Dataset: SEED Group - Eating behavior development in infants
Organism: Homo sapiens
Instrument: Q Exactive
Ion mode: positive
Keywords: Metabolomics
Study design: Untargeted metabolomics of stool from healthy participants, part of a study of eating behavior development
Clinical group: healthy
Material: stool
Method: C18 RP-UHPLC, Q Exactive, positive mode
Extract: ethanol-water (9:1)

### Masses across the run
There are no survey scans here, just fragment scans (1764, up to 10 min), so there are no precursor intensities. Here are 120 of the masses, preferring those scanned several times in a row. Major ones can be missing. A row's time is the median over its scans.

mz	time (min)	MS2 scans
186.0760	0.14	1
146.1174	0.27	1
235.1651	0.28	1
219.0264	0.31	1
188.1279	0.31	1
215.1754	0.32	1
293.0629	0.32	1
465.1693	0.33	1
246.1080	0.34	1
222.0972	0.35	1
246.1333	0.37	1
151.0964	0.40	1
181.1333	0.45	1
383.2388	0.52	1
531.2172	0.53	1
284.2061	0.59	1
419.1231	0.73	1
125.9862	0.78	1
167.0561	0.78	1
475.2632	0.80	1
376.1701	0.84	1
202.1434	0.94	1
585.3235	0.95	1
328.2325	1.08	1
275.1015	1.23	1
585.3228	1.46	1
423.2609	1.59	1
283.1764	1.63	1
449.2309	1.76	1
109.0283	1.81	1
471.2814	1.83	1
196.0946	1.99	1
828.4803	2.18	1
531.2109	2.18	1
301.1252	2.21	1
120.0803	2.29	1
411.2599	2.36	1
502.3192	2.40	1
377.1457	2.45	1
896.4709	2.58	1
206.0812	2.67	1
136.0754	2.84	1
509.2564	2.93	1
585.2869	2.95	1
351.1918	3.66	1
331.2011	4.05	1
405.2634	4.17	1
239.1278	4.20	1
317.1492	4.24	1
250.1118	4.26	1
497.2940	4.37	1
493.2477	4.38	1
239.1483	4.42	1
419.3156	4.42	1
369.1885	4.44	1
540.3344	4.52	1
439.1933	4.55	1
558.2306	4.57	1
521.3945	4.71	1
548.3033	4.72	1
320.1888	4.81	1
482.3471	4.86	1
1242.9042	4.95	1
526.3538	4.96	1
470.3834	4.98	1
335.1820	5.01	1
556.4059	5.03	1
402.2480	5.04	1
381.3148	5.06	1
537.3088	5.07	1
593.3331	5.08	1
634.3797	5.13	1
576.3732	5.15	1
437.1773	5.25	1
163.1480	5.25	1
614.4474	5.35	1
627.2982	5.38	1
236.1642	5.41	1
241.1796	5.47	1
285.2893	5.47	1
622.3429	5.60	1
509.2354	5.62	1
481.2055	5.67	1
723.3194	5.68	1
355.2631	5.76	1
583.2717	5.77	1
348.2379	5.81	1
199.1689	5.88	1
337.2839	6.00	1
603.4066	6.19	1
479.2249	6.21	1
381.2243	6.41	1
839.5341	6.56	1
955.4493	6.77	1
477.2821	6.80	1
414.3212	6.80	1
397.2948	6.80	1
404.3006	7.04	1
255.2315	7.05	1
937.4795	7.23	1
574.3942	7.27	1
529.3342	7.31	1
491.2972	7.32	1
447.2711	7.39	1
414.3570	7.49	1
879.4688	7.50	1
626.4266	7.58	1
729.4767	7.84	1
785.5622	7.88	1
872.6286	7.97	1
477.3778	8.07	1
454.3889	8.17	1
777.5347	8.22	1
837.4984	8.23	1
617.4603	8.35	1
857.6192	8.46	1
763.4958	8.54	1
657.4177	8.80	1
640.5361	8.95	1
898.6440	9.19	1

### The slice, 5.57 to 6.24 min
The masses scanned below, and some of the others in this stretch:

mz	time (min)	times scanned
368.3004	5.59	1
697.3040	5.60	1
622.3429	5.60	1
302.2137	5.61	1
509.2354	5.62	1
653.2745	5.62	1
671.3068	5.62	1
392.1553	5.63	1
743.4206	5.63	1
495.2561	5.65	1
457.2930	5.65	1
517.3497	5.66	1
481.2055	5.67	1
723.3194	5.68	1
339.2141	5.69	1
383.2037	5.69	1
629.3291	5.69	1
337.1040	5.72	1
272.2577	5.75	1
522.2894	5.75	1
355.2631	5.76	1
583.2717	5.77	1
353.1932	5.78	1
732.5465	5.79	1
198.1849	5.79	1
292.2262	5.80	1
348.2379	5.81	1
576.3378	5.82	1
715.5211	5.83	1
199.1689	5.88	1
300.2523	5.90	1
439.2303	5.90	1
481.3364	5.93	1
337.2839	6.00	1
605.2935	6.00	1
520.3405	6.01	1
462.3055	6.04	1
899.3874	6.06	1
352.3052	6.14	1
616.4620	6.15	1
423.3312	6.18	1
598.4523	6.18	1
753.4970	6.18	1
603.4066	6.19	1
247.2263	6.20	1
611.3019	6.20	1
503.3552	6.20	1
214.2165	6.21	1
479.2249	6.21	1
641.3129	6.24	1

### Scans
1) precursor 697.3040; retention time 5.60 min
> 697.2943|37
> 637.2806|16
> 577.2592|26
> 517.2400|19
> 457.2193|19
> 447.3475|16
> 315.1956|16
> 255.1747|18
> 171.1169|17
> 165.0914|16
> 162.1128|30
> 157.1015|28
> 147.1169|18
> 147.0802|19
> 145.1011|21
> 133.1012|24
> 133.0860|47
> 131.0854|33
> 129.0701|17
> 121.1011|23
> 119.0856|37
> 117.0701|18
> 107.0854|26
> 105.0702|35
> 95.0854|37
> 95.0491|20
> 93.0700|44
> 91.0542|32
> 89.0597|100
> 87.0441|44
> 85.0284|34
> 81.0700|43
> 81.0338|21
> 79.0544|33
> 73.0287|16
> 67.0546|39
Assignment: Precursor loses C6H12O6 to 517.2400. Fragments with one fitting formula: 171.1169 C13H15+, 165.0914 C10H13O2+, 162.1128 C7H16NO3+, 157.1015 C12H13+, 147.1169 C11H15+, 145.1011 C11H13+, 131.0854 C10H11+, 129.0701 C10H9+, 121.1011 C9H13+, 119.0856 C9H11+, 117.0701 C9H9+, 107.0854 C8H11+, 105.0702 C8H9+, 95.0854 C7H11+, 95.0491 C6H7O+, 93.0700 C7H9+, 91.0542 C7H7+, 89.0597 C4H9O2+, 87.0441 C4H7O2+, 85.0284 C4H5O2+, 81.0700 C6H9+, 81.0338 C5H5O+, 79.0544 C6H7+, 73.0287 C3H5O2+, 67.0546 C5H7+. Candidate ion formulas, none certain: C29H49N2O17+, score 0.15. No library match.

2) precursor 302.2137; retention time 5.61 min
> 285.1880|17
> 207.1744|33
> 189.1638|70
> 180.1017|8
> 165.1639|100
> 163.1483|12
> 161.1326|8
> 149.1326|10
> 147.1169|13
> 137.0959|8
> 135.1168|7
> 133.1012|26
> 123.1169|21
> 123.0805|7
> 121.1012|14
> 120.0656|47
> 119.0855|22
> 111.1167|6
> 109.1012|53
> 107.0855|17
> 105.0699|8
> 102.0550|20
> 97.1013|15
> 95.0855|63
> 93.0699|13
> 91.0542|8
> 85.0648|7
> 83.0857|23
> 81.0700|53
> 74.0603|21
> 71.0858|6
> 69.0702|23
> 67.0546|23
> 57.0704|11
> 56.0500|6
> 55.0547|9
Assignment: Best ion formula, uncertain: C16H32NO2S+.
Peak formulas, by exact mass: m/z 55.0547 C4H7+ | m/z 56.0500 C3H6N+ | m/z 57.0704 C4H9+ | m/z 67.0546 C5H7+ | m/z 69.0702 C5H9+ | m/z 71.0858 C5H11+ | m/z 74.0603 C3H8NO+ | m/z 81.0700 C6H9+ | m/z 83.0857 C6H11+ | m/z 85.0648 C5H9O+ | m/z 91.0542 C7H7+ | m/z 93.0699 C7H9+ | m/z 95.0855 C7H11+ | m/z 97.1013 C7H13+ | m/z 102.0550 C4H8NO2+ | m/z 105.0699 C8H9+ | m/z 107.0855 C8H11+ | m/z 109.1012 C8H13+ | m/z 111.1167 C8H15+ | m/z 119.0855 C9H11+ | m/z 121.1012 C9H13+ | m/z 123.0805 C8H11O+ | m/z 123.1169 C9H15+ | m/z 135.1168 C10H15+ | m/z 137.0959 C9H13O+ | m/z 147.1169 C11H15+ | m/z 149.1326 C11H17+ | m/z 161.1326 C12H17+ | m/z 163.1483 C12H19+ | m/z 165.1639 C12H21+ | m/z 189.1638 C14H21+ | m/z 207.1744 C14H23O+ | m/z 285.1880 C16H29O2S+ loss of NH3

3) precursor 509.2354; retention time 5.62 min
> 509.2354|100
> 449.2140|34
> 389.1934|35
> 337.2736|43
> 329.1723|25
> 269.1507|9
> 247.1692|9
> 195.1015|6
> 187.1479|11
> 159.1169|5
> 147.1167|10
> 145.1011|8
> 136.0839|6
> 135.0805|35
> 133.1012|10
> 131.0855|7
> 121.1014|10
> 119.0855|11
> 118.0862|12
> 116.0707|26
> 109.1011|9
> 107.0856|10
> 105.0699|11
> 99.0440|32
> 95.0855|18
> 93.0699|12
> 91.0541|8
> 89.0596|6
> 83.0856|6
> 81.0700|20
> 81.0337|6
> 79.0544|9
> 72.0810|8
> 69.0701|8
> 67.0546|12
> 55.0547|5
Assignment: Precursor loses C2H4O2 to 449.2140, C6H12O6 to 329.1723. Fragments with one fitting formula: 159.1169 C12H15+, 147.1167 C11H15+, 145.1011 C11H13+, 135.0805 C9H11O+, 131.0855 C10H11+, 121.1014 C9H13+, 119.0855 C9H11+, 118.0862 C5H12NO2+, 116.0707 C5H10NO2+, 109.1011 C8H13+, 107.0856 C8H11+, 105.0699 C8H9+, 99.0440 C5H7O2+, 95.0855 C7H11+, 93.0699 C7H9+, 91.0541 C7H7+, 89.0596 C4H9O2+, 83.0856 C6H11+, 81.0700 C6H9+, 81.0337 C5H5O+, 79.0544 C6H7+, 72.0810 C4H10N+, 69.0701 C5H9+, 67.0546 C5H7+, 55.0547 C4H7+. Formula: undetermined. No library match.

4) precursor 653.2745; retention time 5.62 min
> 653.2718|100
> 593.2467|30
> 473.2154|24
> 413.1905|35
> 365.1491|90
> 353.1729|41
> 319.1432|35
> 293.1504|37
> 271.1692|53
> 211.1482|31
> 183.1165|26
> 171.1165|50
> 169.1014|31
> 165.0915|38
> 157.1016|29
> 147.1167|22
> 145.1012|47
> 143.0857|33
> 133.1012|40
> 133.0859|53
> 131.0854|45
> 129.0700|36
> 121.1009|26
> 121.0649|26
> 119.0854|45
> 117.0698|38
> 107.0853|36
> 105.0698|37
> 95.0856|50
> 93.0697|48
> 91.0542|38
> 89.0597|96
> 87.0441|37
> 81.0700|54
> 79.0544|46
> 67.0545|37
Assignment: Fragments with one fitting formula: 171.1165 C13H15+, 169.1014 C13H13+, 165.0915 C10H13O2+, 157.1016 C12H13+, 147.1167 C11H15+, 145.1012 C11H13+, 143.0857 C11H11+, 131.0854 C10H11+, 129.0700 C10H9+, 121.1009 C9H13+, 121.0649 C8H9O+, 119.0854 C9H11+, 117.0698 C9H9+, 107.0853 C8H11+, 105.0698 C8H9+, 95.0856 C7H11+, 93.0697 C7H9+, 91.0542 C7H7+, 89.0597 C4H9O2+, 87.0441 C4H7O2+, 81.0700 C6H9+, 79.0544 C6H7+, 67.0545 C5H7+. Formula: undetermined. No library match.

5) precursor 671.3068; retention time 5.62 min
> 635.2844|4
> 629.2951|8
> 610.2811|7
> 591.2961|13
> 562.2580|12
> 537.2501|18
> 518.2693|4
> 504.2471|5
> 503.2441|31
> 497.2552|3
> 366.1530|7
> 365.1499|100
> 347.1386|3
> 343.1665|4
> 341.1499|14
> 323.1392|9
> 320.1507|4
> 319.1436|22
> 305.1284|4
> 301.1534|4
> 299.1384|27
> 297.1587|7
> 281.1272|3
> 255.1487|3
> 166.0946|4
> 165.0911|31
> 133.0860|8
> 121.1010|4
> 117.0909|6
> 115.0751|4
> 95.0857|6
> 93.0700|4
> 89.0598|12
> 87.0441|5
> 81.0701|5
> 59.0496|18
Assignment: Fragments with one fitting formula: 117.0909 C6H13O2+, 95.0857 C7H11+, 89.0598 C4H9O2+, 59.0496 C3H7O+. Formula: undetermined. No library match.

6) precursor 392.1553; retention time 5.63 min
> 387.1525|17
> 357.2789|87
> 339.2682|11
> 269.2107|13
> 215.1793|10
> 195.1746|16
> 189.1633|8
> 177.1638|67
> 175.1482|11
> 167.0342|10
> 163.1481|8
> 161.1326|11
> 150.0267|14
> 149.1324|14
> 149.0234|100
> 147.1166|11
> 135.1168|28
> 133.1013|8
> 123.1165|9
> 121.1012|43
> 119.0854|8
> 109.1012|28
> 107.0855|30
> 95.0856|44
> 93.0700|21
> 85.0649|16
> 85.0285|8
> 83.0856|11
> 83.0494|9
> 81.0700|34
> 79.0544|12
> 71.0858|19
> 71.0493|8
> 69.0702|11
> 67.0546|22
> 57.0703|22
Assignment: Fragments with one fitting formula: 163.1481 C12H19+, 161.1326 C12H17+, 149.1324 C11H17+, 147.1166 C11H15+, 135.1168 C10H15+, 123.1165 C9H15+, 121.1012 C9H13+, 119.0854 C9H11+, 109.1012 C8H13+, 107.0855 C8H11+, 95.0856 C7H11+, 93.0700 C7H9+, 85.0649 C5H9O+, 85.0285 C4H5O2+, 83.0856 C6H11+, 83.0494 C5H7O+, 81.0700 C6H9+, 79.0544 C6H7+, 71.0858 C5H11+, 71.0493 C4H7O+, 69.0702 C5H9+, 67.0546 C5H7+, 57.0703 C4H9+. Formula: undetermined. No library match.

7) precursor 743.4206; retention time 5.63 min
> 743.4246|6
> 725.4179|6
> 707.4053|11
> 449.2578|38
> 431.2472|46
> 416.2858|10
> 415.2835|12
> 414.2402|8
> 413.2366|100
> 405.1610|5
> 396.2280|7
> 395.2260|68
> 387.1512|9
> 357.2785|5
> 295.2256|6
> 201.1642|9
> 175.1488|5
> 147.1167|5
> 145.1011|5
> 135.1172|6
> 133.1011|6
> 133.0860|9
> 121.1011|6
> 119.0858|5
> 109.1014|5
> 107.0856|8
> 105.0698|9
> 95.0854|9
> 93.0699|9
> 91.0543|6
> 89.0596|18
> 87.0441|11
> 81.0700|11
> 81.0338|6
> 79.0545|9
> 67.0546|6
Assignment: C36H64NaO14+; most likely C18H32O7 as [2M+Na]+. No structure assigned. Another ion of the same compound would help confirm this.
Peak formulas, by exact mass: m/z 67.0546 C5H7+ | m/z 79.0545 C6H7+ | m/z 81.0338 C5H5O+ | m/z 81.0700 C6H9+ | m/z 87.0441 C4H7O2+ | m/z 89.0596 C4H9O2+ | m/z 91.0543 C7H7+ | m/z 93.0699 C7H9+ | m/z 95.0854 C7H11+ | m/z 105.0698 C8H9+ | m/z 107.0856 C8H11+ | m/z 109.1014 C8H13+ | m/z 119.0858 C9H11+ | m/z 121.1011 C9H13+ | m/z 135.1172 C10H15+ | m/z 145.1011 C11H13+ | m/z 147.1167 C11H15+ | m/z 175.1488 C13H19+ | m/z 201.1642 C15H21+ | m/z 357.2785 C24H37O2+ | m/z 387.1512 C14H27O12+ | m/z 395.2260 C18H35O9+ | m/z 413.2366 C18H37O10+ | m/z 415.2835 C24H40NaO4+ | m/z 431.2472 C18H39O11+ | m/z 743.4246 precursor

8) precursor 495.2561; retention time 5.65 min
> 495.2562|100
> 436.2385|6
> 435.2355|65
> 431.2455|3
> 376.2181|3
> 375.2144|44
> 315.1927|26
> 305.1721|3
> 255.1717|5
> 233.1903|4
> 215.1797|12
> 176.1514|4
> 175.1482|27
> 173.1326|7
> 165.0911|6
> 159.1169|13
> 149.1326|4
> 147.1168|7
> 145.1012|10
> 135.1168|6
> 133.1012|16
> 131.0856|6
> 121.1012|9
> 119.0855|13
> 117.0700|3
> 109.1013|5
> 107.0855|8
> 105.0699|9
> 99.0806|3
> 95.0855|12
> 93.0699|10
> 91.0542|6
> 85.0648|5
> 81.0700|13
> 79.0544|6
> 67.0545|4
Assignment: C24H40NaO9+; most likely C24H40O9 as [M+Na]+. No structure assigned.
Peak formulas, by exact mass: m/z 67.0545 C5H7+ | m/z 79.0544 C6H7+ | m/z 81.0700 C6H9+ | m/z 85.0648 C5H9O+ | m/z 91.0542 C7H7+ | m/z 93.0699 C7H9+ | m/z 95.0855 C7H11+ | m/z 99.0806 C6H11O+ | m/z 105.0699 C8H9+ | m/z 107.0855 C8H11+ | m/z 109.1013 C8H13+ | m/z 117.0700 C9H9+ | m/z 119.0855 C9H11+ | m/z 121.1012 C9H13+ | m/z 131.0856 C10H11+ | m/z 135.1168 C10H15+ | m/z 145.1012 C11H13+ | m/z 147.1168 C11H15+ | m/z 149.1326 C11H17+ | m/z 159.1169 C12H15+ | m/z 165.0911 C10H13O2+ | m/z 173.1326 C13H17+ | m/z 175.1482 C13H19+ | m/z 215.1797 C16H23+ | m/z 233.1903 C16H25O+ | m/z 255.1717 C16H24NaO+ | m/z 305.1721 C16H26NaO4+ | m/z 315.1927 C18H28NaO3+ | m/z 375.2144 C20H32NaO5+ | m/z 435.2355 C22H36NaO7+ loss of C2H4O2 | m/z 495.2562 precursor

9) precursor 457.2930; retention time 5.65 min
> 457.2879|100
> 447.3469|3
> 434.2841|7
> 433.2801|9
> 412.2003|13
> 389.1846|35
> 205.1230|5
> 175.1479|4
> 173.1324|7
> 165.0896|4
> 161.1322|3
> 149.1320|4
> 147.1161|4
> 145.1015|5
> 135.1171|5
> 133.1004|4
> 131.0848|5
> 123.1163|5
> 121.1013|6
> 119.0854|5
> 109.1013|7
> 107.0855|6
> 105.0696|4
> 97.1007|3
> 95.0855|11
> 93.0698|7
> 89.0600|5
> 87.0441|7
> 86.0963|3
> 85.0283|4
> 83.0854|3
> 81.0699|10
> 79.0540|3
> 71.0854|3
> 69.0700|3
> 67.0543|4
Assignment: Fragments with one fitting formula: 173.1324 C13H17+, 161.1322 C12H17+, 149.1320 C11H17+, 147.1161 C11H15+, 145.1015 C11H13+, 135.1171 C10H15+, 123.1163 C9H15+, 121.1013 C9H13+, 119.0854 C9H11+, 109.1013 C8H13+, 107.0855 C8H11+, 105.0696 C8H9+, 97.1007 C7H13+, 95.0855 C7H11+, 93.0698 C7H9+, 89.0600 C4H9O2+, 87.0441 C4H7O2+, 86.0963 C5H12N+, 85.0283 C4H5O2+, 83.0854 C6H11+, 81.0699 C6H9+, 79.0540 C6H7+, 71.0854 C5H11+, 69.0700 C5H9+, 67.0543 C5H7+. Formula: undetermined. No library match.

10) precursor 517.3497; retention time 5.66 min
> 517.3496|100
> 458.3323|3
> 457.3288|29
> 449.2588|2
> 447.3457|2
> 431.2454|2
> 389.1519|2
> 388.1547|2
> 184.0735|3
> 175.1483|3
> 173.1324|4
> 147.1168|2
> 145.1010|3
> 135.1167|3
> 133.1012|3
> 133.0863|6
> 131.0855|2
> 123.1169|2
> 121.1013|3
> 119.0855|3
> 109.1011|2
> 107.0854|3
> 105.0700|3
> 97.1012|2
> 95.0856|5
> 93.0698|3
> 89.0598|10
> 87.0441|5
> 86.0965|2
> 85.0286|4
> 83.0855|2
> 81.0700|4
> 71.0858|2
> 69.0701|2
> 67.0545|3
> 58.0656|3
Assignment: Best ion formula, uncertain: C29H50NaO6+.
Peak formulas, by exact mass: m/z 67.0545 C5H7+ | m/z 69.0701 C5H9+ | m/z 71.0858 C5H11+ | m/z 81.0700 C6H9+ | m/z 83.0855 C6H11+ | m/z 85.0286 C4H5O2+ | m/z 87.0441 C4H7O2+ | m/z 93.0698 C7H9+ | m/z 95.0856 C7H11+ | m/z 97.1012 C7H13+ | m/z 105.0700 C8H9+ | m/z 107.0854 C8H11+ | m/z 109.1011 C8H13+ | m/z 119.0855 C9H11+ | m/z 121.1013 C9H13+ | m/z 123.1169 C9H15+ | m/z 131.0855 C10H11+ | m/z 135.1167 C10H15+ | m/z 145.1010 C11H13+ | m/z 147.1168 C11H15+ | m/z 173.1324 C13H17+ | m/z 175.1483 C13H19+ | m/z 457.3288 C27H46NaO4+ loss of C2H4O2 | m/z 517.3496 precursor

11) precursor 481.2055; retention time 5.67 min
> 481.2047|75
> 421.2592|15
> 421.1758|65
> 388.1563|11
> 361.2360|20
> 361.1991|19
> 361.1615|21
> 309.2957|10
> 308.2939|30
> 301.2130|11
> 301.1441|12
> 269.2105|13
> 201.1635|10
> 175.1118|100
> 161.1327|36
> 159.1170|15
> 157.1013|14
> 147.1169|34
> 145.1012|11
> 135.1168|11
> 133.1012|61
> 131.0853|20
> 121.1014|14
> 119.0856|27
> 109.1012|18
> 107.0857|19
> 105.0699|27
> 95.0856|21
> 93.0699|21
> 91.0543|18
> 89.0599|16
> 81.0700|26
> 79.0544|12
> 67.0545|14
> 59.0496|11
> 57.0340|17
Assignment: C22H34NaO10+; most likely C22H34O10 as [M+Na]+. No structure assigned.
Peak formulas, by exact mass: m/z 57.0340 C3H5O+ | m/z 59.0496 C3H7O+ | m/z 67.0545 C5H7+ | m/z 79.0544 C6H7+ | m/z 81.0700 C6H9+ | m/z 89.0599 C4H9O2+ | m/z 91.0543 C7H7+ | m/z 93.0699 C7H9+ | m/z 95.0856 C7H11+ | m/z 105.0699 C8H9+ | m/z 107.0857 C8H11+ | m/z 109.1012 C8H13+ | m/z 119.0856 C9H11+ | m/z 121.1014 C9H13+ | m/z 131.0853 C10H11+ | m/z 135.1168 C10H15+ | m/z 145.1012 C11H13+ | m/z 147.1169 C11H15+ | m/z 157.1013 C12H13+ | m/z 159.1170 C12H15+ | m/z 161.1327 C12H17+ | m/z 175.1118 C12H15O+ | m/z 201.1635 C15H21+ | m/z 269.2105 C16H29O3+ | m/z 301.2130 C18H30NaO2+ | m/z 361.1615 C18H26NaO6+ | m/z 361.1991 C19H30NaO5+ | m/z 481.2047 precursor

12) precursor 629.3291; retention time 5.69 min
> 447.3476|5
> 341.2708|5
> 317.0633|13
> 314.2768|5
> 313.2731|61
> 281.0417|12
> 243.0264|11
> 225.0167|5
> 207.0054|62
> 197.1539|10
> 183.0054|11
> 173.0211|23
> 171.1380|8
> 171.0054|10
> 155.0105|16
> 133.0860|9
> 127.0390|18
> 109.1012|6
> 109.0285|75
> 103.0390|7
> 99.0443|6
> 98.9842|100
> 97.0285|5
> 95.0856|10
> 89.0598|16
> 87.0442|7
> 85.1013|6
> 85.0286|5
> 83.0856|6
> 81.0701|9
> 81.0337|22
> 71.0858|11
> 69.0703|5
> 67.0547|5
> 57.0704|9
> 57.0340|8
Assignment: Candidate ion formulas, none certain: C28H54O13P+, score 0.73; C33H50NaO10+, score 0.25. The first would be C28H53O13P as [M+H]+. Assuming C28H54O13P+: peaks explained: 317.0633 C9H18O10P+, 313.2731 C19H37O3+, 281.0417 C9H14O8P+, 243.0264 C6H12O8P+, 225.0167 C6H10O7P+, 207.0054 C6H8O6P+, 197.1539 C12H21O2+, 183.0054 C4H8O6P+, 173.0211 C3H10O6P+, 171.1380 C10H19O2+, 171.0054 C3H8O6P+, 155.0105 C3H8O5P+, 127.0390 C6H7O3+, 109.1012 C8H13+, 109.0285 C6H5O2+, 103.0390 C4H7O3+, 99.0443 C5H7O2+, 98.9842 H4O4P+, 97.0285 C5H5O2+, 95.0856 C7H11+, 89.0598 C4H9O2+, 87.0442 C4H7O2+, 85.1013 C6H13+, 85.0286 C4H5O2+, 83.0856 C6H11+, 81.0701 C6H9+, 81.0337 C5H5O+, 71.0858 C5H11+, 69.0703 C5H9+, 67.0547 C5H7+, 57.0704 C4H9+, 57.0340 C3H5O+. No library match.

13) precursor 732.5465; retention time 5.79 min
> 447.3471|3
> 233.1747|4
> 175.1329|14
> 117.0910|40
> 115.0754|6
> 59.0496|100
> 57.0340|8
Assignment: Best structure, with high confidence: PPG (12), CC(O)COC(C)COC(C)COC(C)COC(C)COC(C)COC(C)COC(C)COC(C)COC(C)COC(C)COC(C)CO (C36H74O13, [M+NH4]+). Class: Organooxygen compounds.
Peak formulas, by exact mass: m/z 57.0340 C3H5O+ | m/z 59.0496 C3H7O+ | m/z 115.0754 C6H11O2+ | m/z 117.0910 C6H13O2+ | m/z 175.1329 C9H19O3+ | m/z 233.1747 C12H25O4+
Ranked candidates for C36H74O13 [M+NH4]+: PPG (12), CC(O)COC(C)COC(C)COC(C)COC(C)COC(C)COC(C)COC(C)COC(C)COC(C)COC(C)COC(C)CO, p=95% | something else, p=5%

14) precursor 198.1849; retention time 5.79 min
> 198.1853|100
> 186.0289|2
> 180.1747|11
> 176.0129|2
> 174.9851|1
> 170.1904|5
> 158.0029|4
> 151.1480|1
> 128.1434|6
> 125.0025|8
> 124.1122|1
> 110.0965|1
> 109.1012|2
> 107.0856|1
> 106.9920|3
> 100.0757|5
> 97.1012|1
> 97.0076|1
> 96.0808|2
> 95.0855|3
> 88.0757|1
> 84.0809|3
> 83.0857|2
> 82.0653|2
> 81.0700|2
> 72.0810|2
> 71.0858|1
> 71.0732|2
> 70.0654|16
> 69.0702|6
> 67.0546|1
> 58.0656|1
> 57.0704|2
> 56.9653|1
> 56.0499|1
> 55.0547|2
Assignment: C12H24NO+; most likely C12H23NO as [M+H]+. No structure assigned.
Peak formulas, by exact mass: m/z 55.0547 C4H7+ | m/z 56.0499 C3H6N+ | m/z 57.0704 C4H9+ | m/z 58.0656 C3H8N+ | m/z 67.0546 C5H7+ | m/z 69.0702 C5H9+ | m/z 70.0654 C4H8N+ | m/z 71.0858 C5H11+ | m/z 72.0810 C4H10N+ | m/z 81.0700 C6H9+ | m/z 82.0653 C5H8N+ | m/z 83.0857 C6H11+ | m/z 84.0809 C5H10N+ | m/z 88.0757 C4H10NO+ | m/z 95.0855 C7H11+ | m/z 96.0808 C6H10N+ | m/z 97.1012 C7H13+ | m/z 100.0757 C5H10NO+ loss of C7H14 | m/z 107.0856 C8H11+ | m/z 109.1012 C8H13+ loss of C4H11NO | m/z 110.0965 C7H12N+ loss of C5H12O | m/z 124.1122 C8H14N+ loss of C4H10O | m/z 128.1434 C8H18N+ loss of C4H6O | m/z 151.1480 C11H19+ loss of CH5NO | m/z 170.1904 C11H24N+ loss of CO | m/z 180.1747 C12H22N+ loss of H2O | m/z 198.1853 precursor

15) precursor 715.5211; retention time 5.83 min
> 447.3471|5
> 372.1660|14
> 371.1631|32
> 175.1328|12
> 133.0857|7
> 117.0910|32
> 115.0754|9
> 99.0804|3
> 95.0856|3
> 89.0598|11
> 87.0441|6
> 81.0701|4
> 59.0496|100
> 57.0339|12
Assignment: Appears at about the same time as scan 13, and the two masses fit one molecule, C36H74O13, as [M+NH4]+ there and [M+H]+ here. So this ion is probably C36H75O13+.
Peak formulas, by exact mass: m/z 57.0339 C3H5O+ | m/z 59.0496 C3H7O+ | m/z 87.0441 C4H7O2+ | m/z 89.0598 C4H9O2+ | m/z 115.0754 C6H11O2+ | m/z 117.0910 C6H13O2+ | m/z 175.1328 C9H19O3+

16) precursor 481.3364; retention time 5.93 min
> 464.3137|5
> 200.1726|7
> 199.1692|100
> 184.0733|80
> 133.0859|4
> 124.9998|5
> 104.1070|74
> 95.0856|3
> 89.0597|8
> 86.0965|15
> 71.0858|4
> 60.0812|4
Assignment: Fragments with one fitting formula: 104.1070 C5H14NO+, 89.0597 C4H9O2+, 86.0965 C5H12N+. Formula: undetermined. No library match.

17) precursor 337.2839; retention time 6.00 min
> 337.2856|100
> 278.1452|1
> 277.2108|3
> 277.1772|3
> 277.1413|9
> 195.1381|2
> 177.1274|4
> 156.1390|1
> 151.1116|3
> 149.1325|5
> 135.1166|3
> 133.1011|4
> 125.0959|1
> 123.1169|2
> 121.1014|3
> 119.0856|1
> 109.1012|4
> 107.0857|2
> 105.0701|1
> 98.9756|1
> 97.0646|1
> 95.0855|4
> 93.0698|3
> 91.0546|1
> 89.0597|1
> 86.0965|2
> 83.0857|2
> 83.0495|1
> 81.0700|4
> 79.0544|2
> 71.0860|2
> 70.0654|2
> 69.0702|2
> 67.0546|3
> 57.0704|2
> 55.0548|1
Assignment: Fragments with one fitting formula: 151.1116 C10H15O+, 149.1325 C11H17+, 135.1166 C10H15+, 125.0959 C8H13O+, 123.1169 C9H15+, 121.1014 C9H13+, 119.0856 C9H11+, 109.1012 C8H13+, 107.0857 C8H11+, 105.0701 C8H9+, 97.0646 C6H9O+, 95.0855 C7H11+, 93.0698 C7H9+, 91.0546 C7H7+, 89.0597 C4H9O2+, 86.0965 C5H12N+, 83.0857 C6H11+, 83.0495 C5H7O+, 81.0700 C6H9+, 79.0544 C6H7+, 71.0860 C5H11+, 70.0654 C4H8N+, 69.0702 C5H9+, 67.0546 C5H7+, 57.0704 C4H9+, 55.0548 C4H7+. Formula: undetermined. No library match.

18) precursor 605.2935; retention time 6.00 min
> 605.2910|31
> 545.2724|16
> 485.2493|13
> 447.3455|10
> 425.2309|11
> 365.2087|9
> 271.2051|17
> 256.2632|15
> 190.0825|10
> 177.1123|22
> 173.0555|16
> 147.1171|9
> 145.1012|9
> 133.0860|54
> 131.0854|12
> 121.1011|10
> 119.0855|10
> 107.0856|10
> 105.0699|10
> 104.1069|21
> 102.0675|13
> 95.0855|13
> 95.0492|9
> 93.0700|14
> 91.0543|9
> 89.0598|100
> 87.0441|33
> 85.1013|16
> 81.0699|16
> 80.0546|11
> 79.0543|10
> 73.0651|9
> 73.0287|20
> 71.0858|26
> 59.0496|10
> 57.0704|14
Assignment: Precursor loses C2H4O2 to 545.2724, C6H12O6 to 425.2309. Fragments with one fitting formula: 173.0555 C6H9N2O4+, 147.1171 C11H15+, 145.1012 C11H13+, 131.0854 C10H11+, 121.1011 C9H13+, 119.0855 C9H11+, 107.0856 C8H11+, 105.0699 C8H9+, 104.1069 C5H14NO+, 95.0855 C7H11+, 95.0492 C6H7O+, 93.0700 C7H9+, 91.0543 C7H7+, 89.0598 C4H9O2+, 87.0441 C4H7O2+, 85.1013 C6H13+, 81.0699 C6H9+, 79.0543 C6H7+, 73.0651 C4H9O+, 73.0287 C3H5O2+, 71.0858 C5H11+, 59.0496 C3H7O+, 57.0704 C4H9+. Formula: undetermined. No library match.

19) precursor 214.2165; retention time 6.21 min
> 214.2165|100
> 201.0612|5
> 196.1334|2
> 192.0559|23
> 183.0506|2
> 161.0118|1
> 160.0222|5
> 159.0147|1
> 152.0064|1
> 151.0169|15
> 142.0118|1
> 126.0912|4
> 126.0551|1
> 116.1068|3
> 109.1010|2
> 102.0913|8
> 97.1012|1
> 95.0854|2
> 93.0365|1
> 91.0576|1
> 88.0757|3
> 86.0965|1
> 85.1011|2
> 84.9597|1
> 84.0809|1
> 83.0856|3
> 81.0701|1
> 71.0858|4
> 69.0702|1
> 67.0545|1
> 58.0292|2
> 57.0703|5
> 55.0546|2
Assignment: C13H28NO+; most likely C13H27NO as [M+H]+. No structure assigned.

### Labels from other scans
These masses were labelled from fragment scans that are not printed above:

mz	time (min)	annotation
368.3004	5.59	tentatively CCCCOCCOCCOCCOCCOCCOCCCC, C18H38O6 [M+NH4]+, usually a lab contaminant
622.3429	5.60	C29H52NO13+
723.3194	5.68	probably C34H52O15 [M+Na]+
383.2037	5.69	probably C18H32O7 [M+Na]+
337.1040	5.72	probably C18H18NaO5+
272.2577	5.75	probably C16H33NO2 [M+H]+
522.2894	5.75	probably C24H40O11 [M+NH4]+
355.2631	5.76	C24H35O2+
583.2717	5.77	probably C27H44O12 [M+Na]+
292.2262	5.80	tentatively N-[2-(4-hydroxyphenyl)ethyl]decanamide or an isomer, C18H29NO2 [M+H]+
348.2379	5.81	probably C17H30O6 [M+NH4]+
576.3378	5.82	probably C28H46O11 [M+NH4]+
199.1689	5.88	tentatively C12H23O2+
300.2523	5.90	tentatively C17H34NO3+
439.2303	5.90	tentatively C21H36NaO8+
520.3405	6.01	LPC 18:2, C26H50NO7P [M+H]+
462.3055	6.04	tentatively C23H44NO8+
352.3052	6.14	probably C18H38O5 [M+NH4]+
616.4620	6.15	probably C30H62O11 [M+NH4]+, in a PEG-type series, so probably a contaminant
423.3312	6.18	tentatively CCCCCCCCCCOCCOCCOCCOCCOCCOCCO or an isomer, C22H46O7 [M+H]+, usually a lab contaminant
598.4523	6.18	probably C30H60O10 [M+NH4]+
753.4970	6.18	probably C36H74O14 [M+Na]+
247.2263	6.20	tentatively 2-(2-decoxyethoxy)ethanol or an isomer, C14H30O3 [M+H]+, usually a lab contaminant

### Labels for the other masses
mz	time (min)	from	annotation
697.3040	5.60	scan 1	not assigned
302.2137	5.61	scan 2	tentatively C16H32NO2S+
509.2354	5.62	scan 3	not assigned
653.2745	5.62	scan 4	not assigned
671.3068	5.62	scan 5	not assigned
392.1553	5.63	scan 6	not assigned
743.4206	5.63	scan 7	probably C18H32O7 [2M+Na]+
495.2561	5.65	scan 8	probably C24H40O9 [M+Na]+
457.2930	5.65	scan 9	not assigned
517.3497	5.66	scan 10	tentatively C29H50NaO6+
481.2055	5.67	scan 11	probably C22H34O10 [M+Na]+
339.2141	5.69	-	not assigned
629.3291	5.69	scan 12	not assigned
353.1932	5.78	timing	probably [M+Na]+ of the molecule that gives 348.2379 (C17H30O6)
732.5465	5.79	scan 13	PPG (12), C36H74O13 [M+NH4]+, usually a lab contaminant
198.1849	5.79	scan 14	probably C12H23NO [M+H]+
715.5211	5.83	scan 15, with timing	probably [M+H]+ of the molecule that gives 732.5465 (PPG (12)), usually a lab contaminant
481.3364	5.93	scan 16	not assigned
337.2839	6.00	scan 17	not assigned
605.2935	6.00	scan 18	not assigned
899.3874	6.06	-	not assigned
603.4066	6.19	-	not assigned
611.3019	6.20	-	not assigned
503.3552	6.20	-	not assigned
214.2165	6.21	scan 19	probably C13H27NO [M+H]+
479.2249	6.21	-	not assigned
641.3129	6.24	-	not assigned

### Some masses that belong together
- At 5.79 min, 2 masses probably come from one molecule, PPG (12) (C36H74O13), usually a lab contaminant: 732.5465 [M+NH4]+ and 715.5211 [M+H]+.
- At 5.81 min, 2 masses probably come from one molecule, C17H30O6: 348.2379 [M+NH4]+ and 353.1932 [M+Na]+.